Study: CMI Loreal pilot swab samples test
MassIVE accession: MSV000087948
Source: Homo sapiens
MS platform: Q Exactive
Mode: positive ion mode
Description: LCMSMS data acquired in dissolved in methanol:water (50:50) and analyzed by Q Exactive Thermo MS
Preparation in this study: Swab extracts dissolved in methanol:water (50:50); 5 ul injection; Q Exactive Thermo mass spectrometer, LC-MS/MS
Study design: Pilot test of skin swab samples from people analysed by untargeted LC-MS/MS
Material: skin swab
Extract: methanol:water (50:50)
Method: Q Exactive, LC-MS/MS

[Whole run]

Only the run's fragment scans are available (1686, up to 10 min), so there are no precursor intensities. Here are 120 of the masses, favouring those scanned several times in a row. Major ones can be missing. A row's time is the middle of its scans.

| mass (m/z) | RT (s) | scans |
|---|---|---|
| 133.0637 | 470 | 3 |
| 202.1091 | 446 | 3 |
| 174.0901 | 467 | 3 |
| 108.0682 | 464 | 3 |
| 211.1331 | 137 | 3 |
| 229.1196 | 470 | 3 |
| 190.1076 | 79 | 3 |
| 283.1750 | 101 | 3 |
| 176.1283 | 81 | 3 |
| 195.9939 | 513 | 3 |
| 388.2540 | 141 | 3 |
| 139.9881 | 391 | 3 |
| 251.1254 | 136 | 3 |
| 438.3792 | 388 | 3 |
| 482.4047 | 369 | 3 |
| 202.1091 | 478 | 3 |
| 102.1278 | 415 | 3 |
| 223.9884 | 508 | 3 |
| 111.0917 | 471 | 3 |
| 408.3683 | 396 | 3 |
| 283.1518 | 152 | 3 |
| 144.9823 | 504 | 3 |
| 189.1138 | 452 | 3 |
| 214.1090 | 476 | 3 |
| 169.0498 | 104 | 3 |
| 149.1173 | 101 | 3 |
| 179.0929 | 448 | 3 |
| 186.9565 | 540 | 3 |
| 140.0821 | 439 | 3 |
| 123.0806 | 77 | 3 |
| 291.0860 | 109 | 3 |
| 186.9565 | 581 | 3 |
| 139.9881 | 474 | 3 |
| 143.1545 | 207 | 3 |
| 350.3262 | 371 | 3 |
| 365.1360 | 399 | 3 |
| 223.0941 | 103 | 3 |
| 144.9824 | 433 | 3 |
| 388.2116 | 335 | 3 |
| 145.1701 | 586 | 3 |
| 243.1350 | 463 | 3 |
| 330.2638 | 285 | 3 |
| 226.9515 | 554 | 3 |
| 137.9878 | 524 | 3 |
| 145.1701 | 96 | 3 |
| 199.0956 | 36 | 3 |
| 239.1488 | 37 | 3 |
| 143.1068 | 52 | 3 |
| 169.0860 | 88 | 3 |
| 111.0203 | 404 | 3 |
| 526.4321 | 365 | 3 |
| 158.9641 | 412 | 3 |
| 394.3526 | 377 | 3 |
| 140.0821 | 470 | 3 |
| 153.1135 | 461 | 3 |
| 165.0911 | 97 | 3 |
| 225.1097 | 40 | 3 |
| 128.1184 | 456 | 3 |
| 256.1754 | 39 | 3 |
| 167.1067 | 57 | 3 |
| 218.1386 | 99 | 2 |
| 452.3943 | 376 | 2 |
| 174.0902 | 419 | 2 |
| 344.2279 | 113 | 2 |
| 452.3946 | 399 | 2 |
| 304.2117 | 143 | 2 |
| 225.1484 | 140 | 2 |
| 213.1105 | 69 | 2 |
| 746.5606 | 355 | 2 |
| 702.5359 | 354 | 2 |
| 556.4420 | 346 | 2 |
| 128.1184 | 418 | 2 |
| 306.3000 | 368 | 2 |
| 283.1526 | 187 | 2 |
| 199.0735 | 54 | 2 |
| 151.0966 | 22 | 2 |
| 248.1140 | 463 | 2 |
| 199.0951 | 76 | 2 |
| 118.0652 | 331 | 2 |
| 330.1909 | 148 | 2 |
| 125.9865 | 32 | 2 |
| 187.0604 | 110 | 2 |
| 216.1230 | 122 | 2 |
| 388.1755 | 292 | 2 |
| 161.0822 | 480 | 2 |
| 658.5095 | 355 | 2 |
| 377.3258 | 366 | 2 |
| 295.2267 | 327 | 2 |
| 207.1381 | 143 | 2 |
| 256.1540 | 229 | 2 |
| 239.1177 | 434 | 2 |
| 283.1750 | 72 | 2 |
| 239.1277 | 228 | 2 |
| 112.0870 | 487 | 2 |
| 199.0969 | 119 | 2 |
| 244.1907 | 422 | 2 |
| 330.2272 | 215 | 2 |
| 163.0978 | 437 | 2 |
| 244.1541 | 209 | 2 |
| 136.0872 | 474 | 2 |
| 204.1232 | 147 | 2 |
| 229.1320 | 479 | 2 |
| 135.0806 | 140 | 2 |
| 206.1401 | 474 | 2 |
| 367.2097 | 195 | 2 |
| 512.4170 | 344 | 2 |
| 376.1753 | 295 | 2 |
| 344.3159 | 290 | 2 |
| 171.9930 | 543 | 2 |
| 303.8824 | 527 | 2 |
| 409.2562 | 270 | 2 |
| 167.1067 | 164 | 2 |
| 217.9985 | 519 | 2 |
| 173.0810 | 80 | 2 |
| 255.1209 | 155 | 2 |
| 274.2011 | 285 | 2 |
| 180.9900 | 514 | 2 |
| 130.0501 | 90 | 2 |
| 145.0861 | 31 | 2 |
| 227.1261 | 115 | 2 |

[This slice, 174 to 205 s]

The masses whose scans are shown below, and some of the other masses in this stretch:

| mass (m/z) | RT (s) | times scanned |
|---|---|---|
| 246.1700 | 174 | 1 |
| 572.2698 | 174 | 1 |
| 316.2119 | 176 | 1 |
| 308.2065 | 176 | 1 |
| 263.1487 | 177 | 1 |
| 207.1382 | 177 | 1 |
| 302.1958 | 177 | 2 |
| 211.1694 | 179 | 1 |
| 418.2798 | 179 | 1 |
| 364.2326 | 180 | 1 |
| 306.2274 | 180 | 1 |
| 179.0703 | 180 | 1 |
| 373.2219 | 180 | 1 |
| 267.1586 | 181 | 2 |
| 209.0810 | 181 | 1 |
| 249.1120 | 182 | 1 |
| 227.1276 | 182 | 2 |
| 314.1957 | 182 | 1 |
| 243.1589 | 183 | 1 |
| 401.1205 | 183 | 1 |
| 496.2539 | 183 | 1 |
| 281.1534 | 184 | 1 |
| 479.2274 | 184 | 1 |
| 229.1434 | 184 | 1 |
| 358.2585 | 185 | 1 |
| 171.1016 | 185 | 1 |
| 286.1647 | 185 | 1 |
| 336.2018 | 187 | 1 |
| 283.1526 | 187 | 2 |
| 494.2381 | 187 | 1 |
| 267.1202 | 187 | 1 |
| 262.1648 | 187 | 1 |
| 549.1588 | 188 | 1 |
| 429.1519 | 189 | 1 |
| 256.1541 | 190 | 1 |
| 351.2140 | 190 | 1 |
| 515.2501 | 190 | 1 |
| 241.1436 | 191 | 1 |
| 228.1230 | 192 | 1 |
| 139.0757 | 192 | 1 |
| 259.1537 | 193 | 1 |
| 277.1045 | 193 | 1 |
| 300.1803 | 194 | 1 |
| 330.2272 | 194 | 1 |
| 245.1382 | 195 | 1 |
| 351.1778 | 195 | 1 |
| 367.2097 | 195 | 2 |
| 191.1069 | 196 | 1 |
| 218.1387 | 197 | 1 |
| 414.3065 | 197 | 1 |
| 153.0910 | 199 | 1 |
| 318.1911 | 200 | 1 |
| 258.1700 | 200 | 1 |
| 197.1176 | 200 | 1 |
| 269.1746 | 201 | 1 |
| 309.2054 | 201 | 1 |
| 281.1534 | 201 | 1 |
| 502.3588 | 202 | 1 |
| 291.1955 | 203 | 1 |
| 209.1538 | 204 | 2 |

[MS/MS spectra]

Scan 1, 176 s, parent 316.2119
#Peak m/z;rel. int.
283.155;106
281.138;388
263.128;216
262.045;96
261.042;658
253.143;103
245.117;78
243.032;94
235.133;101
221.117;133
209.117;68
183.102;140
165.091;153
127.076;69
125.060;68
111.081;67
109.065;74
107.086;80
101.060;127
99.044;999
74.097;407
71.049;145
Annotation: Ion formula C16H30NO5+; adduct and structure open. Confidence 0.99.
Peaks: 253.143 = C14H21O4+ | 235.133 = C14H19O3+ | 221.117 = C13H17O3+ | 183.102 = C10H15O3+ | 165.091 = C10H13O2+ | 127.076 = C7H11O2+ | 125.060 = C7H9O2+ | 111.081 = C7H11O+ | 109.065 = C7H9O+ | 107.086 = C8H11+ | 101.060 = C5H9O2+ | 99.044 = C5H7O2+ | 71.049 = C4H7O+

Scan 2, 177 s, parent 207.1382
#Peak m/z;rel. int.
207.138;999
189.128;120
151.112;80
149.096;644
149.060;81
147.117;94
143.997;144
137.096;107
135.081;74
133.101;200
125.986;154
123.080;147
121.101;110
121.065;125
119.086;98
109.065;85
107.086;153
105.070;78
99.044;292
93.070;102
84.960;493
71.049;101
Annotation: Ion formula C13H19O2+; adduct and structure open. Confidence 1.00.
Peaks: 207.138 = C13H19O2+ precursor | 189.128 = C13H17O+ (H2O lost) | 151.112 = C10H15O+ (C3H4O lost) | 149.096 = C10H13O+ (C3H6O lost) | 149.060 = C9H9O2+ (C4H10 lost) | 147.117 = C11H15+ (C2H4O2 lost) | 137.096 = C9H13O+ (C4H6O lost) | 135.081 = C9H11O+ (C4H8O lost) | 133.101 = C10H13+ (C3H6O2 lost) | 123.080 = C8H11O+ (C5H8O lost) | 121.101 = C9H13+ (C4H6O2 lost) | 121.065 = C8H9O+ (C5H10O lost) | 119.086 = C9H11+ (C4H8O2 lost) | 109.065 = C7H9O+ (C6H10O lost) | 107.086 = C8H11+ | 105.070 = C8H9+ | 99.044 = C5H7O2+ | 93.070 = C7H9+ | 71.049 = C4H7O+

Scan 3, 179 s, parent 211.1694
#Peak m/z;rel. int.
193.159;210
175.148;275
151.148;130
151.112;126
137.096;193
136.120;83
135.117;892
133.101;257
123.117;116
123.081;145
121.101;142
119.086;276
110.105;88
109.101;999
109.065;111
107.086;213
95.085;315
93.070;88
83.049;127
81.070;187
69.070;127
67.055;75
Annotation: Ion formula C13H23O2+; adduct and structure open. Confidence 1.00.
Peaks: 193.159 = C13H21O+ (H2O lost) | 175.148 = C13H19+ (2 H2O lost) | 151.148 = C11H19+ (C2H4O2 lost) | 151.112 = C10H15O+ (C3H8O lost) | 137.096 = C9H13O+ (C4H10O lost) | 135.117 = C10H15+ (C3H8O2 lost) | 133.101 = C10H13+ | 123.117 = C9H15+ (C4H8O2 lost) | 123.081 = C8H11O+ (C5H12O lost) | 121.101 = C9H13+ (C4H10O2 lost) | 109.101 = C8H13+ | 109.065 = C7H9O+ | 107.086 = C8H11+ | 95.085 = C7H11+ | 93.070 = C7H9+ | 83.049 = C5H7O+ | 81.070 = C6H9+ | 69.070 = C5H9+ | 67.055 = C5H7+

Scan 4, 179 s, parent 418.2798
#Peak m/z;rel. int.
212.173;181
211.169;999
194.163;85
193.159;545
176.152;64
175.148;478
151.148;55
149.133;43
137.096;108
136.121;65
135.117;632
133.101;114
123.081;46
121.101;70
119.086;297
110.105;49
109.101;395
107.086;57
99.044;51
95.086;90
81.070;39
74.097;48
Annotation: Ion C21H40NO7+, likely [M+NH4]+ of C21H36O7; structure open. Confidence 0.89.
Peaks: 211.169 = C13H23O2+ | 193.159 = C13H21O+ | 175.148 = C13H19+ | 151.148 = C11H19+ | 149.133 = C11H17+ | 137.096 = C9H13O+ | 135.117 = C10H15+ | 133.101 = C10H13+ | 123.081 = C8H11O+ | 121.101 = C9H13+ | 119.086 = C9H11+ | 109.101 = C8H13+ | 107.086 = C8H11+ | 99.044 = C5H7O2+ | 95.086 = C7H11+

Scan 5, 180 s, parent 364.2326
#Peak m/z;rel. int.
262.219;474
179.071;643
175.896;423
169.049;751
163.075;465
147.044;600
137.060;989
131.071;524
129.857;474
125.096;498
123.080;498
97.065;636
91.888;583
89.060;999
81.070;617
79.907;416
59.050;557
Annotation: Tentative composition C17H34NO7+. Confidence 0.64.
Peaks: 179.071 = C10H11O3+ | 169.049 = C8H9O4+ | 163.075 = C10H11O2+ | 147.044 = C9H7O2+ | 137.060 = C8H9O2+ | 131.071 = C6H11O3+ | 125.096 = C8H13O+ | 123.080 = C8H11O+ | 97.065 = C6H9O+ | 89.060 = C4H9O2+ | 81.070 = C6H9+ | 59.050 = C3H7O+

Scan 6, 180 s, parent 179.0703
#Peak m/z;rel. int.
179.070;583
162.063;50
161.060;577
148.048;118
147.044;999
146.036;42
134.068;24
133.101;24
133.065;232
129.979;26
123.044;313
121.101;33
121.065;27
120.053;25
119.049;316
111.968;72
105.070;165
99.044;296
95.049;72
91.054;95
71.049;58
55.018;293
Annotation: Level 2: Coniferyl aldehyde | C10H10O3 | [M+H]+ | c1c(C=CC=O)ccc(O)c1OC. Compound class: Benzenoids > Phenols.
Peaks: 179.070 = C10H11O3+ precursor | 161.060 = C10H9O2+ (H2O lost) | 147.044 = C9H7O2+ coumaroyl acylium | 133.065 = C9H9O+ (CH2O2 lost) | 123.044 = C7H7O2+ from *c1ccc(O)c(OC)c1 | 119.049 = C8H7O+ (C2H4O2 lost) | 105.070 = C8H9+ (C2H2O3 lost) | 95.049 = C6H7O+ (C4H4O2 lost) | 91.054 = C7H7+ benzyl/tropylium | 55.018 = C3H3O+

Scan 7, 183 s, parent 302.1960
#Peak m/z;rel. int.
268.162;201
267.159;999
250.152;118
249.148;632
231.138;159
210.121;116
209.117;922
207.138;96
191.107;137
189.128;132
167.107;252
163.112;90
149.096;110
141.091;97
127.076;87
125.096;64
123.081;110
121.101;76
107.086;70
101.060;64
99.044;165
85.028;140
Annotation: Ion C15H28NO5+, likely [M+NH4]+ of C15H24O5; structure open. Confidence 0.99.
Peaks: 267.159 = C15H23O4+ (H2O + NH3 lost) | 249.148 = C15H21O3+ (2 H2O + NH3 lost) | 231.138 = C15H19O2+ | 209.117 = C12H17O3+ | 207.138 = C13H19O2+ | 191.107 = C12H15O2+ | 189.128 = C13H17O+ | 167.107 = C10H15O2+ | 163.112 = C11H15O+ | 149.096 = C10H13O+ | 141.091 = C8H13O2+ | 127.076 = C7H11O2+ | 125.096 = C8H13O+ | 123.081 = C8H11O+ | 121.101 = C9H13+ | 107.086 = C8H11+ | 101.060 = C5H9O2+ | 99.044 = C5H7O2+ | 85.028 = C4H5O2+

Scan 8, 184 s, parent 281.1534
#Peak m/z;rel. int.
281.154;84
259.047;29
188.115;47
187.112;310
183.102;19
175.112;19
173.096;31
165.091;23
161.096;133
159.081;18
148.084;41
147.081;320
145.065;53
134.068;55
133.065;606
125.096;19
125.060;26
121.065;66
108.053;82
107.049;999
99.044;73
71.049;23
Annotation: Ion formula C19H21O2+; adduct and structure open. Confidence 0.98.
Peaks: 281.154 = C19H21O2+ precursor | 187.112 = C13H15O+ (C6H6O lost) | 161.096 = C11H13O+ | 147.081 = C10H11O+ | 145.065 = C10H9O+ | 133.065 = C9H9O+ | 121.065 = C8H9O+ | 107.049 = C7H7O+ | 99.044 = C5H7O2+

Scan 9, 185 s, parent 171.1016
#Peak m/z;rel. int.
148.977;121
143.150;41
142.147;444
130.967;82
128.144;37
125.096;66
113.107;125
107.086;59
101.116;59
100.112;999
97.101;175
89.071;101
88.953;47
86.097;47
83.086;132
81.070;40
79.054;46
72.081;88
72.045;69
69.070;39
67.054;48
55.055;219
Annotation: Tentative composition C9H15O3+. This spectrum alone may not be enough to confirm it. Much of the strong signal is not assigned to this ion.

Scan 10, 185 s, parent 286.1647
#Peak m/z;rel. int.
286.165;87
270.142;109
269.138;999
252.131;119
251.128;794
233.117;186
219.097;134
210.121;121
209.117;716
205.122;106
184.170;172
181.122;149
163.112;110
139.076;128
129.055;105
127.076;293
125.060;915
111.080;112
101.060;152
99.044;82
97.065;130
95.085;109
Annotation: Ion C14H24NO5+, likely [M+NH4]+ of C14H20O5; structure open. Confidence 0.97.
Possible structures for C14H20O5 [M+NH4]+ (probability): CC1(C2CCC(C3(C)CCC(=O)O3)O2)CCC(=O)O1, p=0.47 | other, p=0.53
Peaks: 286.165 = C14H24NO5+ precursor | 269.138 = C14H21O5+ (NH3 lost) | 251.128 = C14H19O4+ (H2O + NH3 lost) | 233.117 = C14H17O3+ (2 H2O + NH3 lost) | 209.117 = C12H17O3+ (C2H7NO2 lost) | 205.122 = C13H17O2+ | 184.170 = C11H22NO+ | 181.122 = C11H17O2+ | 163.112 = C11H15O+ | 139.076 = C8H11O2+ | 129.055 = C6H9O3+ | 127.076 = C7H11O2+ | 125.060 = C7H9O2+ | 111.080 = C7H11O+ | 101.060 = C5H9O2+ | 99.044 = C5H7O2+ | 97.065 = C6H9O+ | 95.085 = C7H11+

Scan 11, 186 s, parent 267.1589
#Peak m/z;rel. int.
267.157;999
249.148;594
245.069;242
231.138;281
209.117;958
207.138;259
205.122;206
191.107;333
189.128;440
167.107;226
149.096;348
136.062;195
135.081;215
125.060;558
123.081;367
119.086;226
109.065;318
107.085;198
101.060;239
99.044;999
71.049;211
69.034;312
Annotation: Elutes with scan 7, and together they fit one molecule, C15H24O5, as [M+NH4]+ there and [M+H-H2O]+ here. So this ion is probably C15H23O4+.
Peaks: 267.157 = C15H23O4+ precursor | 249.148 = C15H21O3+ (H2O lost) | 231.138 = C15H19O2+ (2 H2O lost) | 209.117 = C12H17O3+ (C3H6O lost) | 207.138 = C13H19O2+ (C2H4O2 lost) | 205.122 = C13H17O2+ (C2H6O2 lost) | 191.107 = C12H15O2+ (C3H8O2 lost) | 189.128 = C13H17O+ (C2H6O3 lost) | 167.107 = C10H15O2+ | 149.096 = C10H13O+ | 135.081 = C9H11O+ | 125.060 = C7H9O2+ | 123.081 = C8H11O+ | 119.086 = C9H11+ | 109.065 = C7H9O+ | 107.085 = C8H11+ | 101.060 = C5H9O2+ | 99.044 = C5H7O2+ | 71.049 = C4H7O+ | 69.034 = C4H5O+

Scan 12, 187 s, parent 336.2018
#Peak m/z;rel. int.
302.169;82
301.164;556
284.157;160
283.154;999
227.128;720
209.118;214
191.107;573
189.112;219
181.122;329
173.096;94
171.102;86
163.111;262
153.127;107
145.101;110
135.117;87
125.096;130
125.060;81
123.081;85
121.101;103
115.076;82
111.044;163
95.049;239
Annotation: Ion C15H30NO7+, likely [M+NH4]+ of C15H26O7; structure open. Confidence 0.93.
Peaks: 301.164 = C15H25O6+ (H2O + NH3 lost) | 283.154 = C15H23O5+ (2 H2O + NH3 lost) | 227.128 = C12H19O4+ | 209.118 = C12H17O3+ | 191.107 = C12H15O2+ | 189.112 = C9H17O4+ | 181.122 = C11H17O2+ | 173.096 = C12H13O+ | 171.102 = C9H15O3+ | 163.111 = C11H15O+ | 153.127 = C10H17O+ | 145.101 = C11H13+ | 135.117 = C10H15+ | 125.096 = C8H13O+ | 125.060 = C7H9O2+ | 123.081 = C8H11O+ | 121.101 = C9H13+ | 115.076 = C6H11O2+ | 111.044 = C6H7O2+ | 95.049 = C6H7O+

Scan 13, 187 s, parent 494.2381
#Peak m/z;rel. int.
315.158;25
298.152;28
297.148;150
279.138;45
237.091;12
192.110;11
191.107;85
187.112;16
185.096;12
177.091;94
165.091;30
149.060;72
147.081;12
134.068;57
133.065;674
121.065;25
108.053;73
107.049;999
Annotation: Putatively 1,7-bis(4-hydroxyphenyl)-5-[(2R,3R,4S,5S,6R)-3,4,5-trihydroxy-6-(hydroxymethyl)oxan-2-yl]oxyheptan-3-one (C25H32O9, [M+NH4]+): C(O)C1OC(OC(CCc2ccc(O)cc2)CC(=O)CCc2ccc(O)cc2)C(O)C(O)C1O Regioisomers cannot be ruled out by MS2. Compound class: Phenylpropanoids and polyketides > Diarylheptanoids.
Peaks: 297.148 = C19H21O3+ | 191.107 = C12H15O2+ | 177.091 = C11H13O2+ | 165.091 = C10H13O2+ | 149.060 = C9H9O2+ | 133.065 = C9H9O+ | 121.065 = C8H9O+ | 107.049 = C7H7O+

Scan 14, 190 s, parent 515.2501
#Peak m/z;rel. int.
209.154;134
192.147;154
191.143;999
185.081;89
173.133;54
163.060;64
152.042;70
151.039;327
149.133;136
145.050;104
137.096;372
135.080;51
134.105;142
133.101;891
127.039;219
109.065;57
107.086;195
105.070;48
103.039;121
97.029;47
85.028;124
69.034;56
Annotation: Ion C25H39O11+, likely [M+H]+ of C25H38O11; structure open. Confidence 0.99. Class: Saccharolipids.
Possible structures for C25H38O11 [M+H]+ (probability): CC1=CC(=O)CC(C)(C)C1C=CC(C)OC1OC(CO)C(O)C(OC(=O)CC(C)(O)CC(=O)O)C1O (in silico), p=0.08 | CC1=CC(=O)CC(C)(C)C1C=CC(C)OC1OC(COC(=O)CC(C)(O)CC(=O)O)C(O)C(O)C1O (in silico), p=0.07 | other, p=0.85
Peaks: 209.154 = C13H21O2+ | 191.143 = C13H19O+ | 185.081 = C9H13O4+ | 173.133 = C13H17+ | 163.060 = C6H11O5+ | 151.039 = C8H7O3+ | 149.133 = C11H17+ | 145.050 = C6H9O4+ | 137.096 = C9H13O+ | 135.080 = C9H11O+ | 133.101 = C10H13+ | 127.039 = C6H7O3+ | 109.065 = C7H9O+ | 107.086 = C8H11+ | 105.070 = C8H9+ | 103.039 = C4H7O3+ | 97.029 = C5H5O2+ | 85.028 = C4H5O2+ | 69.034 = C4H5O+

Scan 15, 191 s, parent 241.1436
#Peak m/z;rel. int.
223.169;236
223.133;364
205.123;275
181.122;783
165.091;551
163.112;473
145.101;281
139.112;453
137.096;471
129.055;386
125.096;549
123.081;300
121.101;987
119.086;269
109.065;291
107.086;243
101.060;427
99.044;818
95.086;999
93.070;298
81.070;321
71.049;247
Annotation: Ion formula C13H21O4+; adduct and structure open. Confidence 0.99.
Peaks: 223.133 = C13H19O3+ (H2O lost) | 205.123 = C13H17O2+ (2 H2O lost) | 181.122 = C11H17O2+ (C2H4O2 lost) | 165.091 = C10H13O2+ (C3H8O2 lost) | 163.112 = C11H15O+ (C2H6O3 lost) | 145.101 = C11H13+ | 139.112 = C9H15O+ | 137.096 = C9H13O+ | 129.055 = C6H9O3+ | 125.096 = C8H13O+ | 123.081 = C8H11O+ | 121.101 = C9H13+ | 119.086 = C9H11+ | 109.065 = C7H9O+ | 107.086 = C8H11+ | 101.060 = C5H9O2+ | 99.044 = C5H7O2+ | 95.086 = C7H11+ | 93.070 = C7H9+ | 81.070 = C6H9+ | 71.049 = C4H7O+

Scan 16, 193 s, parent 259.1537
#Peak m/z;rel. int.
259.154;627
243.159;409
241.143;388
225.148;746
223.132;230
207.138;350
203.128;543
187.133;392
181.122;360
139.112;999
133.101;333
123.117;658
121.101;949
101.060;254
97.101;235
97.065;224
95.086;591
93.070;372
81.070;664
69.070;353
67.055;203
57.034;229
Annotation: Ion formula C13H23O5+; adduct and structure open. Confidence 0.99.
Peaks: 259.154 = C13H23O5+ precursor | 241.143 = C13H21O4+ (H2O lost) | 223.132 = C13H19O3+ (2 H2O lost) | 203.128 = C10H19O4+ (C3H4O lost) | 187.133 = C10H19O3+ (C3H4O2 lost) | 181.122 = C11H17O2+ (C2H6O3 lost) | 139.112 = C9H15O+ | 133.101 = C10H13+ | 123.117 = C9H15+ | 121.101 = C9H13+ | 101.060 = C5H9O2+ | 97.101 = C7H13+ | 97.065 = C6H9O+ | 95.086 = C7H11+ | 93.070 = C7H9+ | 81.070 = C6H9+ | 69.070 = C5H9+ | 67.055 = C5H7+ | 57.034 = C3H5O+

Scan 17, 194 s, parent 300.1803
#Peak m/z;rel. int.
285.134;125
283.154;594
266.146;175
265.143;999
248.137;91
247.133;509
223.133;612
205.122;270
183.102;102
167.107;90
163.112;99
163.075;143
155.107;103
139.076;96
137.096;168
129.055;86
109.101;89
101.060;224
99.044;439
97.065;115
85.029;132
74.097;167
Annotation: Ion formula C15H26NO5+; adduct and structure open. Confidence 1.00.
Peaks: 283.154 = C15H23O5+ (NH3 lost) | 265.143 = C15H21O4+ (H2O + NH3 lost) | 247.133 = C15H19O3+ (2 H2O + NH3 lost) | 223.133 = C13H19O3+ (C2H7NO2 lost) | 205.122 = C13H17O2+ | 183.102 = C10H15O3+ | 167.107 = C10H15O2+ | 163.112 = C11H15O+ | 163.075 = C10H11O2+ | 155.107 = C9H15O2+ | 139.076 = C8H11O2+ | 137.096 = C9H13O+ | 129.055 = C6H9O3+ | 109.101 = C8H13+ | 101.060 = C5H9O2+ | 99.044 = C5H7O2+ | 97.065 = C6H9O+ | 85.029 = C4H5O2+

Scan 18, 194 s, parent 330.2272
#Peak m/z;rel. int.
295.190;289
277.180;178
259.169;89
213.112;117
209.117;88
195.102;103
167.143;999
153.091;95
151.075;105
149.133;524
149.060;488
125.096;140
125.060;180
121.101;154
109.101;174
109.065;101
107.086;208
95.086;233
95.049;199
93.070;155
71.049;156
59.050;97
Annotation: Ion C17H32NO5+, likely [M+NH4]+ of C17H28O5; structure open. Confidence 0.93.
Peaks: 295.190 = C17H27O4+ (H2O + NH3 lost) | 277.180 = C17H25O3+ (2 H2O + NH3 lost) | 259.169 = C17H23O2+ | 213.112 = C11H17O4+ | 167.143 = C11H19O+ | 153.091 = C9H13O2+ | 151.075 = C9H11O2+ | 149.133 = C11H17+ | 149.060 = C9H9O2+ | 125.096 = C8H13O+ | 125.060 = C7H9O2+ | 121.101 = C9H13+ | 109.101 = C8H13+ | 109.065 = C7H9O+ | 107.086 = C8H11+ | 95.086 = C7H11+ | 95.049 = C6H7O+ | 93.070 = C7H9+ | 71.049 = C4H7O+ | 59.050 = C3H7O+

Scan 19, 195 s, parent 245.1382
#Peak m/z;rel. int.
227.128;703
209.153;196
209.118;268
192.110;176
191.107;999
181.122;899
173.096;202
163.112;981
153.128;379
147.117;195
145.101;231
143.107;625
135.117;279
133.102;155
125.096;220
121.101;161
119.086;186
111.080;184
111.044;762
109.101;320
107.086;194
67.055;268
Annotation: Ion C12H21O5+, likely [M+H]+ of C12H20O5; structure open. Confidence 0.96.
Possible structures for C12H20O5 [M+H]+ (probability): 4-Oxododecanedioic acid, O=C(O)CCCCCCCC(=O)CCC(=O)O, p=0.18 | other, p=0.82
Peaks: 227.128 = C12H19O4+ (H2O lost) | 209.118 = C12H17O3+ (2 H2O lost) | 191.107 = C12H15O2+ (3 H2O lost) | 181.122 = C11H17O2+ (CH2O2 + H2O lost) | 173.096 = C12H13O+ | 163.112 = C11H15O+ | 153.128 = C10H17O+ (C2H4O4 lost) | 147.117 = C11H15+ | 145.101 = C11H13+ | 143.107 = C8H15O2+ | 135.117 = C10H15+ | 133.102 = C10H13+ | 125.096 = C8H13O+ | 121.101 = C9H13+ | 119.086 = C9H11+ | 111.080 = C7H11O+ | 111.044 = C6H7O2+ | 109.101 = C8H13+ | 107.086 = C8H11+ | 67.055 = C5H7+

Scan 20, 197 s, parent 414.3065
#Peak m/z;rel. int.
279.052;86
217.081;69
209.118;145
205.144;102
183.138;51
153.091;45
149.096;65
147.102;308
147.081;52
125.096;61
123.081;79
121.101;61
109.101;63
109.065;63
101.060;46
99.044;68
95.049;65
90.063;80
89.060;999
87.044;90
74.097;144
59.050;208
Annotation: Small ions: 149.096 C10H13O+, 147.102 C7H15O3+, 125.096 C8H13O+, 123.081 C8H11O+, 121.101 C9H13+, 109.101 C8H13+, 109.065 C7H9O+, 99.044 C5H7O2+, 95.049 C6H7O+, 89.060 C4H9O2+, 87.044 C4H7O2+, 74.097 C4H12N+, 59.050 C3H7O+. Possible markers: 89.060 (polyethylene glycol unit). Formula: undetermined. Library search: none.

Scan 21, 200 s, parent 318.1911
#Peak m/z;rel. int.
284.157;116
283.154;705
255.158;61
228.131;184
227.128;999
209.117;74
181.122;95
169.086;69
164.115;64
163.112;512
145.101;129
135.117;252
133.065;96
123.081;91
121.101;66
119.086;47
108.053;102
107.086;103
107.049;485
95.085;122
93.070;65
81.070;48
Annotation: Ion C15H28NO6+, likely [M+NH4]+ of C15H24O6; structure open. Confidence 0.96.
Peaks: 283.154 = C15H23O5+ (H2O + NH3 lost) | 227.128 = C12H19O4+ (C3H9NO2 lost) | 209.117 = C12H17O3+ | 181.122 = C11H17O2+ | 169.086 = C9H13O3+ | 163.112 = C11H15O+ | 145.101 = C11H13+ | 135.117 = C10H15+ | 133.065 = C9H9O+ | 123.081 = C8H11O+ | 121.101 = C9H13+ | 119.086 = C9H11+ | 107.086 = C8H11+ | 107.049 = C7H7O+ | 95.085 = C7H11+ | 93.070 = C7H9+ | 81.070 = C6H9+

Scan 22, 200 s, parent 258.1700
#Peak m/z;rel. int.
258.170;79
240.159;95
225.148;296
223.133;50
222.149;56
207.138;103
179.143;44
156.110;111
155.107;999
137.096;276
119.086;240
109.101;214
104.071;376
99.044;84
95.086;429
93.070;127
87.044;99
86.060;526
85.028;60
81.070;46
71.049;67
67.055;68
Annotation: Ion C13H24NO4+, likely [M+H]+ of C13H23NO4; structure open. Confidence 0.87.
Peaks: 258.170 = C13H24NO4+ precursor | 223.133 = C13H19O3+ (H2O + NH3 lost) | 222.149 = C13H20NO2+ (2 H2O lost) | 179.143 = C12H19O+ (CH5NO3 lost) | 155.107 = C9H15O2+ | 137.096 = C9H13O+ | 119.086 = C9H11+ | 109.101 = C8H13+ | 104.071 = C4H10NO2+ | 99.044 = C5H7O2+ | 95.086 = C7H11+ | 93.070 = C7H9+ | 87.044 = C4H7O2+ | 86.060 = C4H8NO+ | 85.028 = C4H5O2+ | 81.070 = C6H9+ | 71.049 = C4H7O+ | 67.055 = C5H7+

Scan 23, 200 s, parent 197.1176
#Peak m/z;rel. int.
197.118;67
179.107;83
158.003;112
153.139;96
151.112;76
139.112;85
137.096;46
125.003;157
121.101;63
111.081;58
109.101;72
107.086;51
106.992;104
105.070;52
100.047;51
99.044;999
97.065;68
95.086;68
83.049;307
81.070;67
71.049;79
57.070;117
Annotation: Ion C11H17O3+, likely [M+H]+ of C11H16O3; structure open. Confidence 0.91.
Peaks: 197.118 = C11H17O3+ precursor | 179.107 = C11H15O2+ (H2O lost) | 151.112 = C10H15O+ (CH2O2 lost) | 139.112 = C9H15O+ (C2H2O2 lost) | 137.096 = C9H13O+ (C2H4O2 lost) | 121.101 = C9H13+ (C2H4O3 lost) | 111.081 = C7H11O+ (C4H6O2 lost) | 109.101 = C8H13+ (C3H4O3 lost) | 107.086 = C8H11+ (C3H6O3 lost) | 105.070 = C8H9+ (C3H8O3 lost) | 99.044 = C5H7O2+ (C6H10O lost) | 97.065 = C6H9O+ | 95.086 = C7H11+ | 83.049 = C5H7O+ | 81.070 = C6H9+ | 71.049 = C4H7O+ | 57.070 = C4H9+

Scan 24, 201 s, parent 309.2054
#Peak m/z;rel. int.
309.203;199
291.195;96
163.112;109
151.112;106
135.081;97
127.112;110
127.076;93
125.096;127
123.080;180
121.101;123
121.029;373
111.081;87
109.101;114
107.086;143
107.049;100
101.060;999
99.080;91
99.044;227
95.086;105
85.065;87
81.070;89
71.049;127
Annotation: Ion formula C18H29O4+; adduct and structure open. Confidence 0.97.
Peaks: 309.203 = C18H29O4+ precursor | 291.195 = C18H27O3+ (H2O lost) | 163.112 = C11H15O+ | 151.112 = C10H15O+ | 135.081 = C9H11O+ | 127.112 = C8H15O+ | 127.076 = C7H11O2+ | 125.096 = C8H13O+ | 123.080 = C8H11O+ | 121.101 = C9H13+ | 121.029 = C7H5O2+ | 111.081 = C7H11O+ | 109.101 = C8H13+ | 107.086 = C8H11+ | 107.049 = C7H7O+ | 101.060 = C5H9O2+ | 99.080 = C6H11O+ | 99.044 = C5H7O2+ | 95.086 = C7H11+ | 85.065 = C5H9O+ | 81.070 = C6H9+ | 71.049 = C4H7O+

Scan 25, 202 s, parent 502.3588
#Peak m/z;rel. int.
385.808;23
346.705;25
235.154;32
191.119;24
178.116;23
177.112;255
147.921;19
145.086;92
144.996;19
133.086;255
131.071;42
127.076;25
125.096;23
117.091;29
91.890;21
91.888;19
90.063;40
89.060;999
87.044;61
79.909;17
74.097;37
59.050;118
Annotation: Tentative composition C23H52NO10+. Confidence 0.68.
Possible structures for C23H48O10 [M+NH4]+ (probability): CCCCCOCCOCCOCCOCCOCCOCCOCCOCCOCCO, p=0.06 | COCCOCCOCCOCCOCCOCCOCCOCCOCCOC(C)(C)C (in silico), p=0.04 | CCCCOCCOCCOCCOCCOCCOCCOCCOCCOCCOC, p=0.03 | CCC(C)COCCOCCOCCOCCOCCOCCOCCOCCOCCO, p=0.03 | CC(C)(C)OCCCOCCOCCOCCOCCOCCOCCOCCOCCO (in silico), p=0.03 | other, p=0.81
Peaks: 177.112 = C8H17O4+ | 145.086 = C7H13O3+ | 133.086 = C6H13O3+ | 131.071 = C6H11O3+ | 89.060 = C4H9O2+ | 87.044 = C4H7O2+ | 59.050 = C3H7O+

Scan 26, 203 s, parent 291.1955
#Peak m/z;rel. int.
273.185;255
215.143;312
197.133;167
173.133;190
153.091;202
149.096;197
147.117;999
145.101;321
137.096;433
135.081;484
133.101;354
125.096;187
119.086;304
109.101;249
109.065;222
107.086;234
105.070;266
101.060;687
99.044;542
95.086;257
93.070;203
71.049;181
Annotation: Ion formula C18H27O3+; adduct and structure open. Confidence 1.00.
Peaks: 273.185 = C18H25O2+ (H2O lost) | 215.143 = C15H19O+ (C3H8O2 lost) | 197.133 = C15H17+ | 173.133 = C13H17+ | 153.091 = C9H13O2+ | 149.096 = C10H13O+ | 147.117 = C11H15+ | 145.101 = C11H13+ | 137.096 = C9H13O+ | 135.081 = C9H11O+ | 133.101 = C10H13+ | 125.096 = C8H13O+ | 119.086 = C9H11+ | 109.101 = C8H13+ | 109.065 = C7H9O+ | 107.086 = C8H11+ | 105.070 = C8H9+ | 101.060 = C5H9O2+ | 99.044 = C5H7O2+ | 95.086 = C7H11+ | 93.070 = C7H9+ | 71.049 = C4H7O+

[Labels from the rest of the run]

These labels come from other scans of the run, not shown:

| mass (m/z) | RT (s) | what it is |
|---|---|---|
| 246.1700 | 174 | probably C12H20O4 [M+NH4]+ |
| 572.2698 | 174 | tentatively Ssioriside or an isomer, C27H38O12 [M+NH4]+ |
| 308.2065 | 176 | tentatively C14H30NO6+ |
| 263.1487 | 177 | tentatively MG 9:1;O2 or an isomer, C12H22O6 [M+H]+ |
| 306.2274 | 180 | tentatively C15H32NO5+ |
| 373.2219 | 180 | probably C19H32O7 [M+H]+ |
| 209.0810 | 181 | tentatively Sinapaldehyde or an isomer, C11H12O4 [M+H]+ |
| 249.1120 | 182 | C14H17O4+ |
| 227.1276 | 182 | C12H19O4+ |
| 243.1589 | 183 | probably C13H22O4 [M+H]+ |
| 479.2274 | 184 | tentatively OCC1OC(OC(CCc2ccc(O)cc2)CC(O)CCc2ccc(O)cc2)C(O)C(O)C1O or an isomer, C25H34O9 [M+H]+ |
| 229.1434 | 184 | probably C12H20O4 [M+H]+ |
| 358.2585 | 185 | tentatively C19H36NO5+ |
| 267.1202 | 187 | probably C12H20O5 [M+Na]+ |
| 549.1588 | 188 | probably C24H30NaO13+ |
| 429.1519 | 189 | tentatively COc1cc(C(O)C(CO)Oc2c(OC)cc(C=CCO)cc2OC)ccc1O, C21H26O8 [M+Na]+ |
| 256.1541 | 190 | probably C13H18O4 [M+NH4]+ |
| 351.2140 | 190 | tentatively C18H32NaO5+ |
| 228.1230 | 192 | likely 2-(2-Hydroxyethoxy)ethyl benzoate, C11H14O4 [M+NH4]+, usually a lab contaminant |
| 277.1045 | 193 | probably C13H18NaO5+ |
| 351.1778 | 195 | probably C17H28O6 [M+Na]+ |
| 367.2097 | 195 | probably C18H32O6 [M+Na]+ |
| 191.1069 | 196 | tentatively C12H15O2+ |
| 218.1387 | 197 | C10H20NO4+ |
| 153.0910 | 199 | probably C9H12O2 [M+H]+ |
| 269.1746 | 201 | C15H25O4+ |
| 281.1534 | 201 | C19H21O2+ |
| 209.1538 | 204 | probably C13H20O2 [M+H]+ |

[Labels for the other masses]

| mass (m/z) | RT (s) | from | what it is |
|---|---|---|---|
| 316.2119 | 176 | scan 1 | C16H30NO5+ |
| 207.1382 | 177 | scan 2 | C13H19O2+ |
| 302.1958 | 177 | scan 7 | probably C15H24O5 [M+NH4]+ |
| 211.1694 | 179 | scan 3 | C13H23O2+ |
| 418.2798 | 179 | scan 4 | probably C21H36O7 [M+NH4]+ |
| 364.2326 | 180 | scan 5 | tentatively C17H34NO7+ |
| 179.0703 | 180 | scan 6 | putatively Coniferyl aldehyde, C10H10O3 [M+H]+ |
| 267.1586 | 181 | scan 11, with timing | probably [M+H-H2O]+ of the molecule that gives 302.1958 (C15H24O5) |
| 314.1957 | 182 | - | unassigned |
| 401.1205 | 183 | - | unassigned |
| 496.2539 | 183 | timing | probably [M+NH4]+ of the molecule that gives 479.2274 (C25H34O9) |
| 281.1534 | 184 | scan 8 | C19H21O2+ |
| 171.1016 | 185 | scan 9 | tentatively C9H15O3+ (the spectrum may be mixed) |
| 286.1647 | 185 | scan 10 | probably C14H20O5 [M+NH4]+ |
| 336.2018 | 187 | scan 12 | probably C15H26O7 [M+NH4]+ |
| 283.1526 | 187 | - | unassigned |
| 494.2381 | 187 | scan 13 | putatively 1,7-bis(4-hydroxyphenyl)-5-[(2R,3R,4S,5S,6R)-3,4,5-trihydroxy-6-(hydroxymethyl)oxan-2-yl]oxyheptan-3-one or an isomer, C25H32O9 [M+NH4]+ |
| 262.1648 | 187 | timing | probably [M+NH4]+ of the molecule that gives 267.1202 (C12H20O5) |
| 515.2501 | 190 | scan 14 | probably C25H38O11 [M+H]+ |
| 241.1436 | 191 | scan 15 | C13H21O4+ |
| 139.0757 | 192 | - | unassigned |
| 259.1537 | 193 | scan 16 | C13H23O5+ |
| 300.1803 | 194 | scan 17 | C15H26NO5+ |
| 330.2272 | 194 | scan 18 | probably C17H28O5 [M+NH4]+ |
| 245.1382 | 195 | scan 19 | probably C12H20O5 [M+H]+ |
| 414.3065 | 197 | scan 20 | unassigned |
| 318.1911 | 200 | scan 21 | probably C15H24O6 [M+NH4]+ |
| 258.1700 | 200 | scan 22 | probably C13H23NO4 [M+H]+ |
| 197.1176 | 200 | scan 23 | probably C11H16O3 [M+H]+ |
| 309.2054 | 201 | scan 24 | C18H29O4+ |
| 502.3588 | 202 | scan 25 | tentatively C23H52NO10+ |
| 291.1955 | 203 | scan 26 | C18H27O3+ |

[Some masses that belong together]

- At 177 s, 2 masses probably come from one molecule, C15H24O5: 302.1958 [M+NH4]+ and 267.1586 [M+H-H2O]+.
- At 184 s, 2 masses probably come from one molecule, tentatively OCC1OC(OC(CCc2ccc(O)cc2)CC(O)CCc2ccc(O)cc2)C(O)C(O)C1O or an isomer (C25H34O9): 479.2274 [M+H]+ and 496.2539 [M+NH4]+.
- At 187 s, 2 masses probably come from one molecule, C12H20O5: 267.1202 [M+Na]+ and 262.1648 [M+NH4]+.